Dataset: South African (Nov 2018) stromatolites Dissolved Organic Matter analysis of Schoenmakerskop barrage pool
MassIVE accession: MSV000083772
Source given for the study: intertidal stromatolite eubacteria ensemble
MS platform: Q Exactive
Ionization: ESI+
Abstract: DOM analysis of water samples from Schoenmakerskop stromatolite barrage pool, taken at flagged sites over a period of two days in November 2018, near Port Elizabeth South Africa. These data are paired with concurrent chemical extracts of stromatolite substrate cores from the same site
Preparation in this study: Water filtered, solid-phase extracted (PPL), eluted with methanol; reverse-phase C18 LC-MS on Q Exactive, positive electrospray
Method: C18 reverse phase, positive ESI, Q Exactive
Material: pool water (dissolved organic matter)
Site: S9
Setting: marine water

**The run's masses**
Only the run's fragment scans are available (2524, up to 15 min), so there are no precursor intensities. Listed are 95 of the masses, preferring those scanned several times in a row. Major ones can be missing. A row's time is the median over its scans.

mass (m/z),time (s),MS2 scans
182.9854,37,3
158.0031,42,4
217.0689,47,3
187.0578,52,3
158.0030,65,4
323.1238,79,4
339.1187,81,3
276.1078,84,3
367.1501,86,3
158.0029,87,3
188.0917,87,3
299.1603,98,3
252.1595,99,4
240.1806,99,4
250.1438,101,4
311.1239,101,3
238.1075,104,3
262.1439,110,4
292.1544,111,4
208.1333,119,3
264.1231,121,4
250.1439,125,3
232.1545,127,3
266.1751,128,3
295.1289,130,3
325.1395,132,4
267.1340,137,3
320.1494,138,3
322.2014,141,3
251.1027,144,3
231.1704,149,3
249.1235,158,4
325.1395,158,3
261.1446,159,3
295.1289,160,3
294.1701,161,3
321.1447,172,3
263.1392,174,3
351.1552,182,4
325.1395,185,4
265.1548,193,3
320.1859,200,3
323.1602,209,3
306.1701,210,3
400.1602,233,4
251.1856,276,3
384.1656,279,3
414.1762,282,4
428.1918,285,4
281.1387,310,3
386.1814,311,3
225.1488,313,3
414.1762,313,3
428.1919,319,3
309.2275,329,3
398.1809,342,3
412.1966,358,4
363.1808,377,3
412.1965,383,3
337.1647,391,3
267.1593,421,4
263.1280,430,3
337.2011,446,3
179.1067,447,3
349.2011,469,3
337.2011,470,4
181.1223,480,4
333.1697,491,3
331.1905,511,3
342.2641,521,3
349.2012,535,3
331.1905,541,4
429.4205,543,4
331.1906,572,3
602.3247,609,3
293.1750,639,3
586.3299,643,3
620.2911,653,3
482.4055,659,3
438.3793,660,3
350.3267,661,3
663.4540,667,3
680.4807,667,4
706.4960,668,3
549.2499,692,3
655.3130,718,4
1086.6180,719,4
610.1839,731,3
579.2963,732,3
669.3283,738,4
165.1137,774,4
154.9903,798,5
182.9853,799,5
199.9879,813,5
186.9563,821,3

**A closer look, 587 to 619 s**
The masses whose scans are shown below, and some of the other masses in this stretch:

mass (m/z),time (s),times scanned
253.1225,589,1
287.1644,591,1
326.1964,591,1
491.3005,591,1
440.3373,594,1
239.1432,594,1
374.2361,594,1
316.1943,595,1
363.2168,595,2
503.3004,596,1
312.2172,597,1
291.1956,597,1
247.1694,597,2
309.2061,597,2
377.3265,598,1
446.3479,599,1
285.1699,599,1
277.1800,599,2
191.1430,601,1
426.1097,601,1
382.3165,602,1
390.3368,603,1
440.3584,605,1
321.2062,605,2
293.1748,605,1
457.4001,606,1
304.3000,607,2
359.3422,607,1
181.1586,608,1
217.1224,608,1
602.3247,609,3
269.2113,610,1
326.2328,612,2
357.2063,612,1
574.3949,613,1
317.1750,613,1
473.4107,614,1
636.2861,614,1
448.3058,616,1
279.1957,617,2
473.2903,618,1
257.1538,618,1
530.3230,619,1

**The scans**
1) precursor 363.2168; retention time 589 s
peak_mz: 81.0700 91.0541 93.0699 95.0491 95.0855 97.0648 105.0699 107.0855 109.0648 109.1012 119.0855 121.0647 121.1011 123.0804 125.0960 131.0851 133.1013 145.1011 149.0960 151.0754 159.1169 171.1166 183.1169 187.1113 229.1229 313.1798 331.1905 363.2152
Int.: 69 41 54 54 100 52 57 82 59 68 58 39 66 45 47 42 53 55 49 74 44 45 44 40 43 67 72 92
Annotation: C21H31O5+; most likely C21H30O5 as [M+H]+. No structure assigned. Estimated probability 0.85.
Annotated peaks: 363.2152 precursor; 331.1905 C20H27O4+ loss of CH4O; 313.1798 C20H25O3+; 229.1229 C15H17O2+ loss of C6H14O3; 187.1113 C13H15O+ loss of C8H16O4; 183.1169 C14H15+ loss of C7H16O5; 171.1166 C13H15+ loss of C8H16O5; 159.1169 C12H15+; 151.0754 C9H11O2+; 149.0960 C10H13O+; 145.1011 C11H13+; 133.1013 C10H13+; 131.0851 C10H11+; 125.0960 C8H13O+; 123.0804 C8H11O+; 121.1011 C9H13+; 121.0647 C8H9O+; 119.0855 C9H11+; 109.1012 C8H13+; 109.0648 C7H9O+; 107.0855 C8H11+; 105.0699 C8H9+; 97.0648 C6H9O+; 95.0855 C7H11+; 95.0491 C6H7O+; 93.0699 C7H9+; 91.0541 C7H7+; 81.0700 C6H9+

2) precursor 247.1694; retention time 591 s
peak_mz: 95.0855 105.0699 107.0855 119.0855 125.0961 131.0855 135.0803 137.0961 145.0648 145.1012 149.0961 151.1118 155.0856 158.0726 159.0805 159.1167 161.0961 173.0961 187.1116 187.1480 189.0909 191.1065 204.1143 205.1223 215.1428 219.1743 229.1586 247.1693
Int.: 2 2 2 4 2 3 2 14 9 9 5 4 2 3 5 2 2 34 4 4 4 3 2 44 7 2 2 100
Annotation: Composition C16H23O2+; not identified further. Estimated probability 1.00.
Annotated peaks: 247.1693 precursor; 229.1586 C16H21O+ loss of H2O; 219.1743 C15H23O+ loss of CO; 215.1428 C15H19O+ loss of CH4O; 205.1223 C13H17O2+ loss of C3H6; 191.1065 C12H15O2+ loss of C4H8; 189.0909 C12H13O2+ loss of C4H10; 187.1480 C14H19+ loss of C2H4O2; 187.1116 C13H15O+ loss of C3H8O; 173.0961 C12H13O+ loss of C4H10O; 161.0961 C11H13O+ loss of C5H10O; 159.1167 C12H15+ loss of C4H8O2; 159.0805 C11H11O+ loss of C5H12O; 151.1118 C10H15O+ loss of C6H8O; 149.0961 C10H13O+ loss of C6H10O; 145.1012 C11H13+ loss of C5H10O2; 145.0648 C10H9O+ loss of C6H14O; 137.0961 C9H13O+ loss of C7H10O; 135.0803 C9H11O+ loss of C7H12O; 131.0855 C10H11+ loss of C6H12O2; 125.0961 C8H13O+ loss of C8H10O; 119.0855 C9H11+ loss of C7H12O2; 107.0855 C8H11+ loss of C8H12O2; 105.0699 C8H9+ loss of C8H14O2; 95.0855 C7H11+ loss of C9H12O2

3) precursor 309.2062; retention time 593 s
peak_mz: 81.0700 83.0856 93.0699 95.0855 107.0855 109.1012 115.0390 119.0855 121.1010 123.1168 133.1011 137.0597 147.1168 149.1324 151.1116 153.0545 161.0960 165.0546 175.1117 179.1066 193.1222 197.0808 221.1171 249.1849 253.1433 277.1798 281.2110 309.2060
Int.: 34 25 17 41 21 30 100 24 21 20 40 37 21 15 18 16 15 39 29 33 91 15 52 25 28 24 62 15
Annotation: Composition C18H29O4+; not identified further. Estimated probability 1.00.
Annotated peaks: 309.2060 precursor; 281.2110 C17H29O3+ loss of CO; 277.1798 C17H25O3+ loss of CH4O; 253.1433 C14H21O4+ loss of C4H8; 249.1849 C16H25O2+ loss of C2H4O2; 221.1171 C13H17O3+ loss of C5H12O; 197.0808 C10H13O4+ loss of C8H16; 193.1222 C12H17O2+ loss of C6H12O2; 179.1066 C11H15O2+ loss of C7H14O2; 175.1117 C12H15O+ loss of C6H14O3; 165.0546 C9H9O3+ loss of C9H20O; 161.0960 C11H13O+ loss of C7H16O3; 153.0545 C8H9O3+ loss of C10H20O; 151.1116 C10H15O+ loss of C8H14O3; 149.1324 C11H17+ loss of C7H12O4; 147.1168 C11H15+ loss of C7H14O4; 137.0597 C8H9O2+ loss of C10H20O2; 133.1011 C10H13+ loss of C8H16O4; 123.1168 C9H15+ loss of C9H14O4; 121.1010 C9H13+ loss of C9H16O4; 119.0855 C9H11+ loss of C9H18O4; 115.0390 C5H7O3+ loss of C13H22O; 109.1012 C8H13+; 107.0855 C8H11+; 95.0855 C7H11+; 93.0699 C7H9+; 83.0856 C6H11+; 81.0700 C6H9+

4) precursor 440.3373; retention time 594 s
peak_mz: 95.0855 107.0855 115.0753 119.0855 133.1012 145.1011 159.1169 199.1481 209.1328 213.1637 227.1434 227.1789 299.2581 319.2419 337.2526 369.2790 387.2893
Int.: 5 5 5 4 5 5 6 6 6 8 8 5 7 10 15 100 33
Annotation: Formula C25H42O5, ion [M+NH4]+. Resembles Cholic Acid, Methyl Ester (OC1CC2C(C(O)CC3CC(O)CCC32C)C2CCC(C(C)CCC(=O)OC)C12C) but not peak for peak; possibly an isomer. Class: Steroids and steroid derivatives.
Annotated peaks: 387.2893 C25H39O3+ loss of 2 H2O + NH3; 369.2790 C25H37O2+; 337.2526 C24H33O+; 213.1637 C16H21+; 209.1328 C16H17+; 199.1481 C15H19+; 159.1169 C12H15+; 115.0753 C6H11O2+

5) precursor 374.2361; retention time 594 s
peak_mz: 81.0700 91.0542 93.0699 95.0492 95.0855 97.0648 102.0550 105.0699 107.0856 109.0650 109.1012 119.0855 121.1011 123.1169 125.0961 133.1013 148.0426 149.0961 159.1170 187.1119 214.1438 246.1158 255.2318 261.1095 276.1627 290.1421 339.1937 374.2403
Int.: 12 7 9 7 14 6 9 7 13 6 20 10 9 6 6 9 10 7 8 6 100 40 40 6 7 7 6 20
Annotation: Best ion formula, uncertain: C19H36NO4S+. Estimated probability 0.53.
Annotated peaks: 374.2403 precursor; 290.1421 C13H24NO4S+ loss of C6H12; 276.1627 C13H26NO3S+ loss of C6H10O; 255.2318 C16H31O2+ loss of C3H5NO2S; 246.1158 C11H20NO3S+ loss of C8H16O; 214.1438 C11H20NO3+ loss of C8H16OS; 187.1119 C13H15O+; 159.1170 C12H15+; 149.0961 C10H13O+; 148.0426 C5H10NO2S+; 133.1013 C10H13+; 125.0961 C8H13O+; 123.1169 C9H15+; 121.1011 C9H13+; 119.0855 C9H11+; 109.1012 C8H13+; 109.0650 C7H9O+; 107.0856 C8H11+; 105.0699 C8H9+; 102.0550 C4H8NO2+; 97.0648 C6H9O+; 95.0855 C7H11+; 95.0492 C6H7O+; 93.0699 C7H9+; 91.0542 C7H7+; 81.0700 C6H9+

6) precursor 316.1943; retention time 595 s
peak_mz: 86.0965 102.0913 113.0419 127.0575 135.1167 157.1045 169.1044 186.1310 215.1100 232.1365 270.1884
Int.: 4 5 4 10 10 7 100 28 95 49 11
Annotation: C16H30NO3S+; most likely C16H29NO3S as [M+H]+. No structure assigned. Estimated probability 0.94.
Annotated peaks: 270.1884 C15H28NOS+ loss of CH2O2; 232.1365 C11H22NO2S+ loss of C5H8O; 215.1100 C11H19O2S+ loss of C5H11NO; 186.1310 C10H20NS+ loss of C6H10O3; 169.1044 C10H17S+ loss of C6H13NO3; 157.1045 C9H17S+ loss of C7H13NO3; 135.1167 C10H15+ loss of C6H15NO3S; 127.0575 C7H11S+ loss of C9H19NO3; 113.0419 C6H9S+; 102.0913 C5H12NO+; 86.0965 C5H12N+

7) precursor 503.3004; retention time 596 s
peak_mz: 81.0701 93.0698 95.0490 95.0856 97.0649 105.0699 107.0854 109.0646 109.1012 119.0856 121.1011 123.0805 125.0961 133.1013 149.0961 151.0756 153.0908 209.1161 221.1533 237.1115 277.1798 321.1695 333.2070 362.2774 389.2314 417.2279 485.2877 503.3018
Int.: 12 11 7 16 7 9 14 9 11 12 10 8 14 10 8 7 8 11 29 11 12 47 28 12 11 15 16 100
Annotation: Composition C29H43O7+; not identified further. Estimated probability 0.98.
Annotated peaks: 503.3018 precursor; 417.2279 C24H33O6+ loss of C5H10O; 389.2314 C23H33O5+ loss of C6H10O2; 333.2070 C20H29O4+ loss of C9H14O3; 321.1695 C18H25O5+ loss of C11H18O2; 277.1798 C17H25O3+; 237.1115 C13H17O4+; 221.1533 C14H21O2+; 153.0908 C9H13O2+; 151.0756 C9H11O2+; 149.0961 C10H13O+; 133.1013 C10H13+; 125.0961 C8H13O+; 123.0805 C8H11O+; 121.1011 C9H13+; 119.0856 C9H11+; 109.1012 C8H13+; 109.0646 C7H9O+; 107.0854 C8H11+; 105.0699 C8H9+; 97.0649 C6H9O+; 95.0856 C7H11+; 95.0490 C6H7O+; 93.0698 C7H9+; 81.0701 C6H9+

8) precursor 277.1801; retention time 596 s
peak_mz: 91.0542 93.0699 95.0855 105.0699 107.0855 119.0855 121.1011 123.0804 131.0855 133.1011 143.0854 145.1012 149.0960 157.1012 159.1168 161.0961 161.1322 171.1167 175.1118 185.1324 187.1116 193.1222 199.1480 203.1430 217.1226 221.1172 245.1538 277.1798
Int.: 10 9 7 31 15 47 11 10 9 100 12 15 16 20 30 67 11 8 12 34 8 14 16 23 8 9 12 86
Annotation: Composition C17H25O3+; not identified further. Estimated probability 1.00.
Annotated peaks: 277.1798 precursor; 245.1538 C16H21O2+ loss of CH4O; 221.1172 C13H17O3+ loss of C4H8; 217.1226 C14H17O2+ loss of C3H8O; 203.1430 C14H19O+ loss of C3H6O2; 199.1480 C15H19+ loss of C2H6O3; 193.1222 C12H17O2+ loss of C5H8O; 187.1116 C13H15O+ loss of C4H10O2; 185.1324 C14H17+ loss of C3H8O3; 175.1118 C12H15O+ loss of C5H10O2; 171.1167 C13H15+ loss of C4H10O3; 161.1322 C12H17+ loss of C5H8O3; 161.0961 C11H13O+ loss of C6H12O2; 159.1168 C12H15+ loss of C5H10O3; 157.1012 C12H13+ loss of C5H12O3; 149.0960 C10H13O+ loss of C7H12O2; 145.1012 C11H13+ loss of C6H12O3; 143.0854 C11H11+ loss of C6H14O3; 133.1011 C10H13+ loss of C7H12O3; 131.0855 C10H11+ loss of C7H14O3; 123.0804 C8H11O+ loss of C9H14O2; 121.1011 C9H13+ loss of C8H12O3; 119.0855 C9H11+ loss of C8H14O3; 107.0855 C8H11+ loss of C9H14O3; 105.0699 C8H9+ loss of C9H16O3; 95.0855 C7H11+ loss of C10H14O3; 93.0699 C7H9+ loss of C10H16O3; 91.0542 C7H7+ loss of C10H18O3

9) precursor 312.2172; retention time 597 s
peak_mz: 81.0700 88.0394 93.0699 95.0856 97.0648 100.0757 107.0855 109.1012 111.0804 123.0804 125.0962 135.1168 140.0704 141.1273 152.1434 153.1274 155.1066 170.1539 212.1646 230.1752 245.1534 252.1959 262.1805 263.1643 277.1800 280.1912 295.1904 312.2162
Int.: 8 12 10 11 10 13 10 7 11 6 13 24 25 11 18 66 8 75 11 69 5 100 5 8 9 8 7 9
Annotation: Composition C17H30NO4+; not identified further. Estimated probability 0.98.
Annotated peaks: 312.2162 precursor; 295.1904 C17H27O4+ loss of NH3; 280.1912 C16H26NO3+ loss of CH4O; 277.1800 C17H25O3+ loss of H2O + NH3; 263.1643 C16H23O3+; 262.1805 C16H24NO2+; 252.1959 C15H26NO2+ loss of C2H4O2; 245.1534 C16H21O2+; 230.1752 C12H24NO3+ loss of C5H6O; 212.1646 C12H22NO2+ loss of C5H8O2; 170.1539 C10H20NO+ loss of C7H10O3; 155.1066 C9H15O2+ loss of C8H15NO2; 153.1274 C10H17O+ loss of C7H13NO3; 152.1434 C10H18N+ loss of C7H12O4; 141.1273 C9H17O+ loss of C8H13NO3; 140.0704 C7H10NO2+ loss of C10H20O2; 135.1168 C10H15+ loss of C7H15NO4; 125.0962 C8H13O+ loss of C9H17NO3; 123.0804 C8H11O+ loss of C9H19NO3; 111.0804 C7H11O+; 109.1012 C8H13+; 107.0855 C8H11+; 100.0757 C5H10NO+; 97.0648 C6H9O+; 95.0856 C7H11+; 93.0699 C7H9+; 88.0394 C3H6NO2+; 81.0700 C6H9+

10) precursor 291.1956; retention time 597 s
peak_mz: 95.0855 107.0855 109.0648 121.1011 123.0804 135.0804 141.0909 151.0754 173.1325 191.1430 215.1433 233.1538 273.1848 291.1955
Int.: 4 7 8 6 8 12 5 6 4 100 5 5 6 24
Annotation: Composition C18H27O3+; not identified further. Estimated probability 1.00.
Annotated peaks: 291.1955 precursor; 273.1848 C18H25O2+ loss of H2O; 233.1538 C15H21O2+ loss of C3H6O; 215.1433 C15H19O+ loss of C3H8O2; 191.1430 C13H19O+ loss of C5H8O2; 173.1325 C13H17+ loss of C5H10O3; 151.0754 C9H11O2+ loss of C9H16O; 141.0909 C8H13O2+ loss of C10H14O; 135.0804 C9H11O+ loss of C9H16O2; 123.0804 C8H11O+ loss of C10H16O2; 121.1011 C9H13+ loss of C9H14O3; 109.0648 C7H9O+ loss of C11H18O2; 107.0855 C8H11+ loss of C10H16O3; 95.0855 C7H11+ loss of C11H16O3

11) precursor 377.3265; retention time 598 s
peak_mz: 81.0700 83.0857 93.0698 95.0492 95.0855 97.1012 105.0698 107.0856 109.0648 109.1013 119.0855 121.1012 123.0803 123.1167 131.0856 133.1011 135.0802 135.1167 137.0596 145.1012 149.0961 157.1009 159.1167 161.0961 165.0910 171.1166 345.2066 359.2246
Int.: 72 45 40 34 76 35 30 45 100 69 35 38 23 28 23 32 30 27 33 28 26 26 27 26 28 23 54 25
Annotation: C21H45O5+; most likely C21H44O5 as [M+H]+. No structure assigned. Estimated probability 0.76.
Annotated peaks: 159.1167 C12H15+; 149.0961 C10H13O+; 145.1012 C11H13+; 135.1167 C10H15+; 135.0802 C9H11O+; 133.1011 C10H13+; 131.0856 C10H11+; 123.1167 C9H15+; 123.0803 C8H11O+; 121.1012 C9H13+; 119.0855 C9H11+; 109.1013 C8H13+; 109.0648 C7H9O+; 107.0856 C8H11+; 105.0698 C8H9+; 97.1012 C7H13+; 95.0855 C7H11+; 95.0492 C6H7O+; 93.0698 C7H9+; 83.0857 C6H11+; 81.0700 C6H9+

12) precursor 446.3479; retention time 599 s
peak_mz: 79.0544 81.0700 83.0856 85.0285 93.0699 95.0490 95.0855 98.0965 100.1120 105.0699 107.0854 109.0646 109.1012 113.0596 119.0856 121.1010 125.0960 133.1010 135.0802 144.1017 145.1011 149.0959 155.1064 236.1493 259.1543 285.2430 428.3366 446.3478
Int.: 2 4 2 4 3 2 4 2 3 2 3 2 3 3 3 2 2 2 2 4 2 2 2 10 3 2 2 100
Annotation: [M+H]+ of LDGTS 14:0, C24H47NO6 (rule-based lipid annotation).
Annotated peaks: 446.3478 precursor; 428.3366 C24H46NO5+ loss of H2O; 285.2430 C17H33O3+ loss of C7H15NO3; 259.1543 C13H23O5+ loss of C11H25NO; 236.1493 C10H22NO5+; 155.1064 C9H15O2+; 149.0959 C10H13O+; 145.1011 C11H13+; 144.1017 C7H14NO2+; 135.0802 C9H11O+; 133.1010 C10H13+; 125.0960 C8H13O+; 121.1010 C9H13+; 119.0856 C9H11+; 113.0596 C6H9O2+; 109.1012 C8H13+; 109.0646 C7H9O+; 107.0854 C8H11+; 105.0699 C8H9+; 100.1120 C6H14N+; 98.0965 C6H12N+; 95.0855 C7H11+; 95.0490 C6H7O+; 93.0699 C7H9+; 85.0285 C4H5O2+; 83.0856 C6H11+; 81.0700 C6H9+; 79.0544 C6H7+

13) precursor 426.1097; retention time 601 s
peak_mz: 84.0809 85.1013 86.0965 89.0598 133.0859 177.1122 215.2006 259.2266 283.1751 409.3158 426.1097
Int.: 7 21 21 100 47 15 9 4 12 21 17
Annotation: Formula candidates: C22H21NO6P+ 0.16. Fragments with one fitting formula: 133.0859 C6H13O3+, 89.0598 C4H9O2+, 86.0965 C5H12N+, 85.1013 C6H13+, 84.0809 C5H10N+.

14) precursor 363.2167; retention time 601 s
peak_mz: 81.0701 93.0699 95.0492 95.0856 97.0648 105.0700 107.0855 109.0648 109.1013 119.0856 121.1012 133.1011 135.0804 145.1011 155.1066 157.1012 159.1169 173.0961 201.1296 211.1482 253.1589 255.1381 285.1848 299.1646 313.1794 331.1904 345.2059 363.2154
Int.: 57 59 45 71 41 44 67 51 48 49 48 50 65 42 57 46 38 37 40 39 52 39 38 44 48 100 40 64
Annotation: C21H31O5+; most likely C21H30O5 as [M+H]+. No structure assigned. Estimated probability 0.84.
Annotated peaks: 363.2154 precursor; 345.2059 C21H29O4+ loss of H2O; 331.1904 C20H27O4+ loss of CH4O; 313.1794 C20H25O3+; 299.1646 C19H23O3+; 285.1848 C19H25O2+ loss of C2H6O3; 253.1589 C18H21O+; 211.1482 C16H19+ loss of C5H12O5; 173.0961 C12H13O+ loss of C9H18O4; 159.1169 C12H15+; 157.1012 C12H13+; 155.1066 C9H15O2+; 145.1011 C11H13+; 135.0804 C9H11O+; 133.1011 C10H13+; 121.1012 C9H13+; 119.0856 C9H11+; 109.1013 C8H13+; 109.0648 C7H9O+; 107.0855 C8H11+; 105.0700 C8H9+; 97.0648 C6H9O+; 95.0856 C7H11+; 95.0492 C6H7O+; 93.0699 C7H9+; 81.0701 C6H9+

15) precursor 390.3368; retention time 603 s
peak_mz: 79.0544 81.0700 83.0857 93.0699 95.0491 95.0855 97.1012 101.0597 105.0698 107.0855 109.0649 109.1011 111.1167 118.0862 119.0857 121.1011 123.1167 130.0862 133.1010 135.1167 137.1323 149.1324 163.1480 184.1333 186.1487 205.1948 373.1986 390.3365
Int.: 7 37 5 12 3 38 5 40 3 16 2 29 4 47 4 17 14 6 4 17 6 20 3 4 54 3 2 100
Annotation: C25H44NO2+; most likely C25H43NO2 as [M+H]+. No structure assigned. Estimated probability 0.90.
Annotated peaks: 390.3365 precursor; 205.1948 C15H25+ loss of C10H19NO2; 186.1487 C10H20NO2+; 184.1333 C10H18NO2+; 163.1480 C12H19+; 149.1324 C11H17+; 137.1323 C10H17+; 135.1167 C10H15+; 133.1010 C10H13+; 130.0862 C6H12NO2+; 123.1167 C9H15+; 121.1011 C9H13+; 119.0857 C9H11+; 118.0862 C5H12NO2+; 111.1167 C8H15+; 109.1011 C8H13+; 109.0649 C7H9O+; 107.0855 C8H11+; 105.0698 C8H9+; 101.0597 C5H9O2+; 97.1012 C7H13+; 95.0855 C7H11+; 95.0491 C6H7O+; 93.0699 C7H9+; 83.0857 C6H11+; 81.0700 C6H9+; 79.0544 C6H7+

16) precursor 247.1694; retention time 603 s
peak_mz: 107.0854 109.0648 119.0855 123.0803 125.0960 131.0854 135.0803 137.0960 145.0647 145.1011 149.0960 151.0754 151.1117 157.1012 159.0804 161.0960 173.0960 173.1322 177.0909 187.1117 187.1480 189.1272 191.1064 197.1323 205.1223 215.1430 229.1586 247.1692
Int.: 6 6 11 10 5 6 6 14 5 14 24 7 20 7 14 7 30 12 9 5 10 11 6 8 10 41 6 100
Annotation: Composition C16H23O2+; not identified further. Estimated probability 1.00.
Annotated peaks: 247.1692 precursor; 229.1586 C16H21O+ loss of H2O; 215.1430 C15H19O+ loss of CH4O; 205.1223 C13H17O2+ loss of C3H6; 197.1323 C15H17+; 191.1064 C12H15O2+ loss of C4H8; 189.1272 C13H17O+ loss of C3H6O; 187.1480 C14H19+ loss of C2H4O2; 187.1117 C13H15O+ loss of C3H8O; 177.0909 C11H13O2+ loss of C5H10; 173.1322 C13H17+ loss of C3H6O2; 173.0960 C12H13O+ loss of C4H10O; 161.0960 C11H13O+ loss of C5H10O; 159.0804 C11H11O+ loss of C5H12O; 157.1012 C12H13+ loss of C4H10O2; 151.1117 C10H15O+ loss of C6H8O; 151.0754 C9H11O2+ loss of C7H12; 149.0960 C10H13O+ loss of C6H10O; 145.1011 C11H13+ loss of C5H10O2; 145.0647 C10H9O+ loss of C6H14O; 137.0960 C9H13O+ loss of C7H10O; 135.0803 C9H11O+ loss of C7H12O; 131.0854 C10H11+ loss of C6H12O2; 125.0960 C8H13O+ loss of C8H10O; 123.0803 C8H11O+ loss of C8H12O; 119.0855 C9H11+ loss of C7H12O2; 109.0648 C7H9O+ loss of C9H14O; 107.0854 C8H11+ loss of C8H12O2

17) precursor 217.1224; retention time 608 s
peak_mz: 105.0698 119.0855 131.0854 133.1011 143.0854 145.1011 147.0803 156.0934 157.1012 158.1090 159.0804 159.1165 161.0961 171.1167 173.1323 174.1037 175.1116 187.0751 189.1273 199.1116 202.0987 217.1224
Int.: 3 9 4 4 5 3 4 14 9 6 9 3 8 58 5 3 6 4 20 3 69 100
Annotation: Composition C14H17O2+; not identified further. Estimated probability 0.99.
Annotated peaks: 217.1224 precursor; 202.0987 C13H14O2+•; 199.1116 C14H15O+ loss of H2O; 189.1273 C13H17O+ loss of CO; 187.0751 C12H11O2+ loss of C2H6; 175.1116 C12H15O+ loss of C2H2O; 173.1323 C13H17+ loss of CO2; 171.1167 C13H15+ loss of CH2O2; 161.0961 C11H13O+ loss of C3H4O; 159.1165 C12H15+ loss of C2H2O2; 159.0804 C11H11O+ loss of C3H6O; 157.1012 C12H13+ loss of C2H4O2; 156.0934 C12H12+•; 147.0803 C10H11O+ loss of C4H6O; 145.1011 C11H13+ loss of C3H4O2; 143.0854 C11H11+ loss of C3H6O2; 133.1011 C10H13+ loss of C4H4O2; 131.0854 C10H11+ loss of C4H6O2; 119.0855 C9H11+ loss of C5H6O2; 105.0698 C8H9+ loss of C6H8O2

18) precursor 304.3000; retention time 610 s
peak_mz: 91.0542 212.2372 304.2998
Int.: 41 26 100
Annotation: Composition C21H38N+; not identified further. Estimated probability 1.00. Class: Benzene and substituted derivatives.
Annotated peaks: 304.2998 precursor; 212.2372 C14H30N+ loss of C7H8; 91.0542 C7H7+

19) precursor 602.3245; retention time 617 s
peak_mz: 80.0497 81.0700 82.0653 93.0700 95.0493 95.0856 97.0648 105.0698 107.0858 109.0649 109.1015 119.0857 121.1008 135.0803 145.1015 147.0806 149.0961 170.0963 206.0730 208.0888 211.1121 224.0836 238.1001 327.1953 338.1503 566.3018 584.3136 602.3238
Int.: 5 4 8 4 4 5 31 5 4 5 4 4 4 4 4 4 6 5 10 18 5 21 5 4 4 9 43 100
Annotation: Formula candidates: C33H49NO7P+ 0.88. The first would be C33H48NO7P as [M+H]+. Assuming C33H49NO7P+: assigned product ions: 584.3136 C33H47NO6P+, 566.3018 C33H45NO5P+, 327.1953 C21H27O3+, 211.1121 C15H15O+, 170.0963 C12H12N+, 149.0961 C10H13O+, 147.0806 C10H11O+, 145.1015 C11H13+, 135.0803 C9H11O+, 121.1008 C9H13+, 119.0857 C9H11+, 109.1015 C8H13+, 109.0649 C7H9O+, 107.0858 C8H11+, 105.0698 C8H9+, 97.0648 C6H9O+, 95.0856 C7H11+, 95.0493 C6H7O+, 93.0700 C7H9+, 82.0653 C5H8N+, 81.0700 C6H9+, 80.0497 C5H6N+. Mass differences fit H2O to 584.3136, 2 H2O to 566.3018.

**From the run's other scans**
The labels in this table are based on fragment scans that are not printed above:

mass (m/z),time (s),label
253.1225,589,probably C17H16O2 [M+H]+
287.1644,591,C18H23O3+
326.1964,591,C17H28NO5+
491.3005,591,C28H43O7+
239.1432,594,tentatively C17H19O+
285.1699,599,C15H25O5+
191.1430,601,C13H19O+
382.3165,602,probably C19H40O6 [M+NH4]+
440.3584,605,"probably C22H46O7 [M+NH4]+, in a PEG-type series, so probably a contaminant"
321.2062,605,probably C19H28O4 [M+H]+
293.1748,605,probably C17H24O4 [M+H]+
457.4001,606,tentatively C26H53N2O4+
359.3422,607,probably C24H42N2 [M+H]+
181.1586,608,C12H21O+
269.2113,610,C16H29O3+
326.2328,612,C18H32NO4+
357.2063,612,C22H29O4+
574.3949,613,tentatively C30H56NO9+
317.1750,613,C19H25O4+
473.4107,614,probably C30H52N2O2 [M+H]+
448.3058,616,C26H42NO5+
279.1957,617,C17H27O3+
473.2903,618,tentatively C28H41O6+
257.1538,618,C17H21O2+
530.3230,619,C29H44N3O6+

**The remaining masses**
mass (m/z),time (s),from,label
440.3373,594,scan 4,"tentatively Cholic Acid, Methyl Ester or an isomer, C25H42O5 [M+NH4]+"
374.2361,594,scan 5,tentatively C19H36NO4S+
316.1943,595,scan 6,probably C16H29NO3S [M+H]+
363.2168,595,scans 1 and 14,probably C21H30O5 [M+H]+
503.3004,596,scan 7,C29H43O7+
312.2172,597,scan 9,C17H30NO4+
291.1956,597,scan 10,C18H27O3+
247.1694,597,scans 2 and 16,C16H23O2+
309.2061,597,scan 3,C18H29O4+
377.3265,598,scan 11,probably C21H44O5 [M+H]+
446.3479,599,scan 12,"LDGTS 14:0, C24H47NO6 [M+H]+"
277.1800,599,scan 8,C17H25O3+
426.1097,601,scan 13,unknown
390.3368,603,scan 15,probably C25H43NO2 [M+H]+
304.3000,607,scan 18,C21H38N+
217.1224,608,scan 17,C14H17O2+
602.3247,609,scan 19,unknown
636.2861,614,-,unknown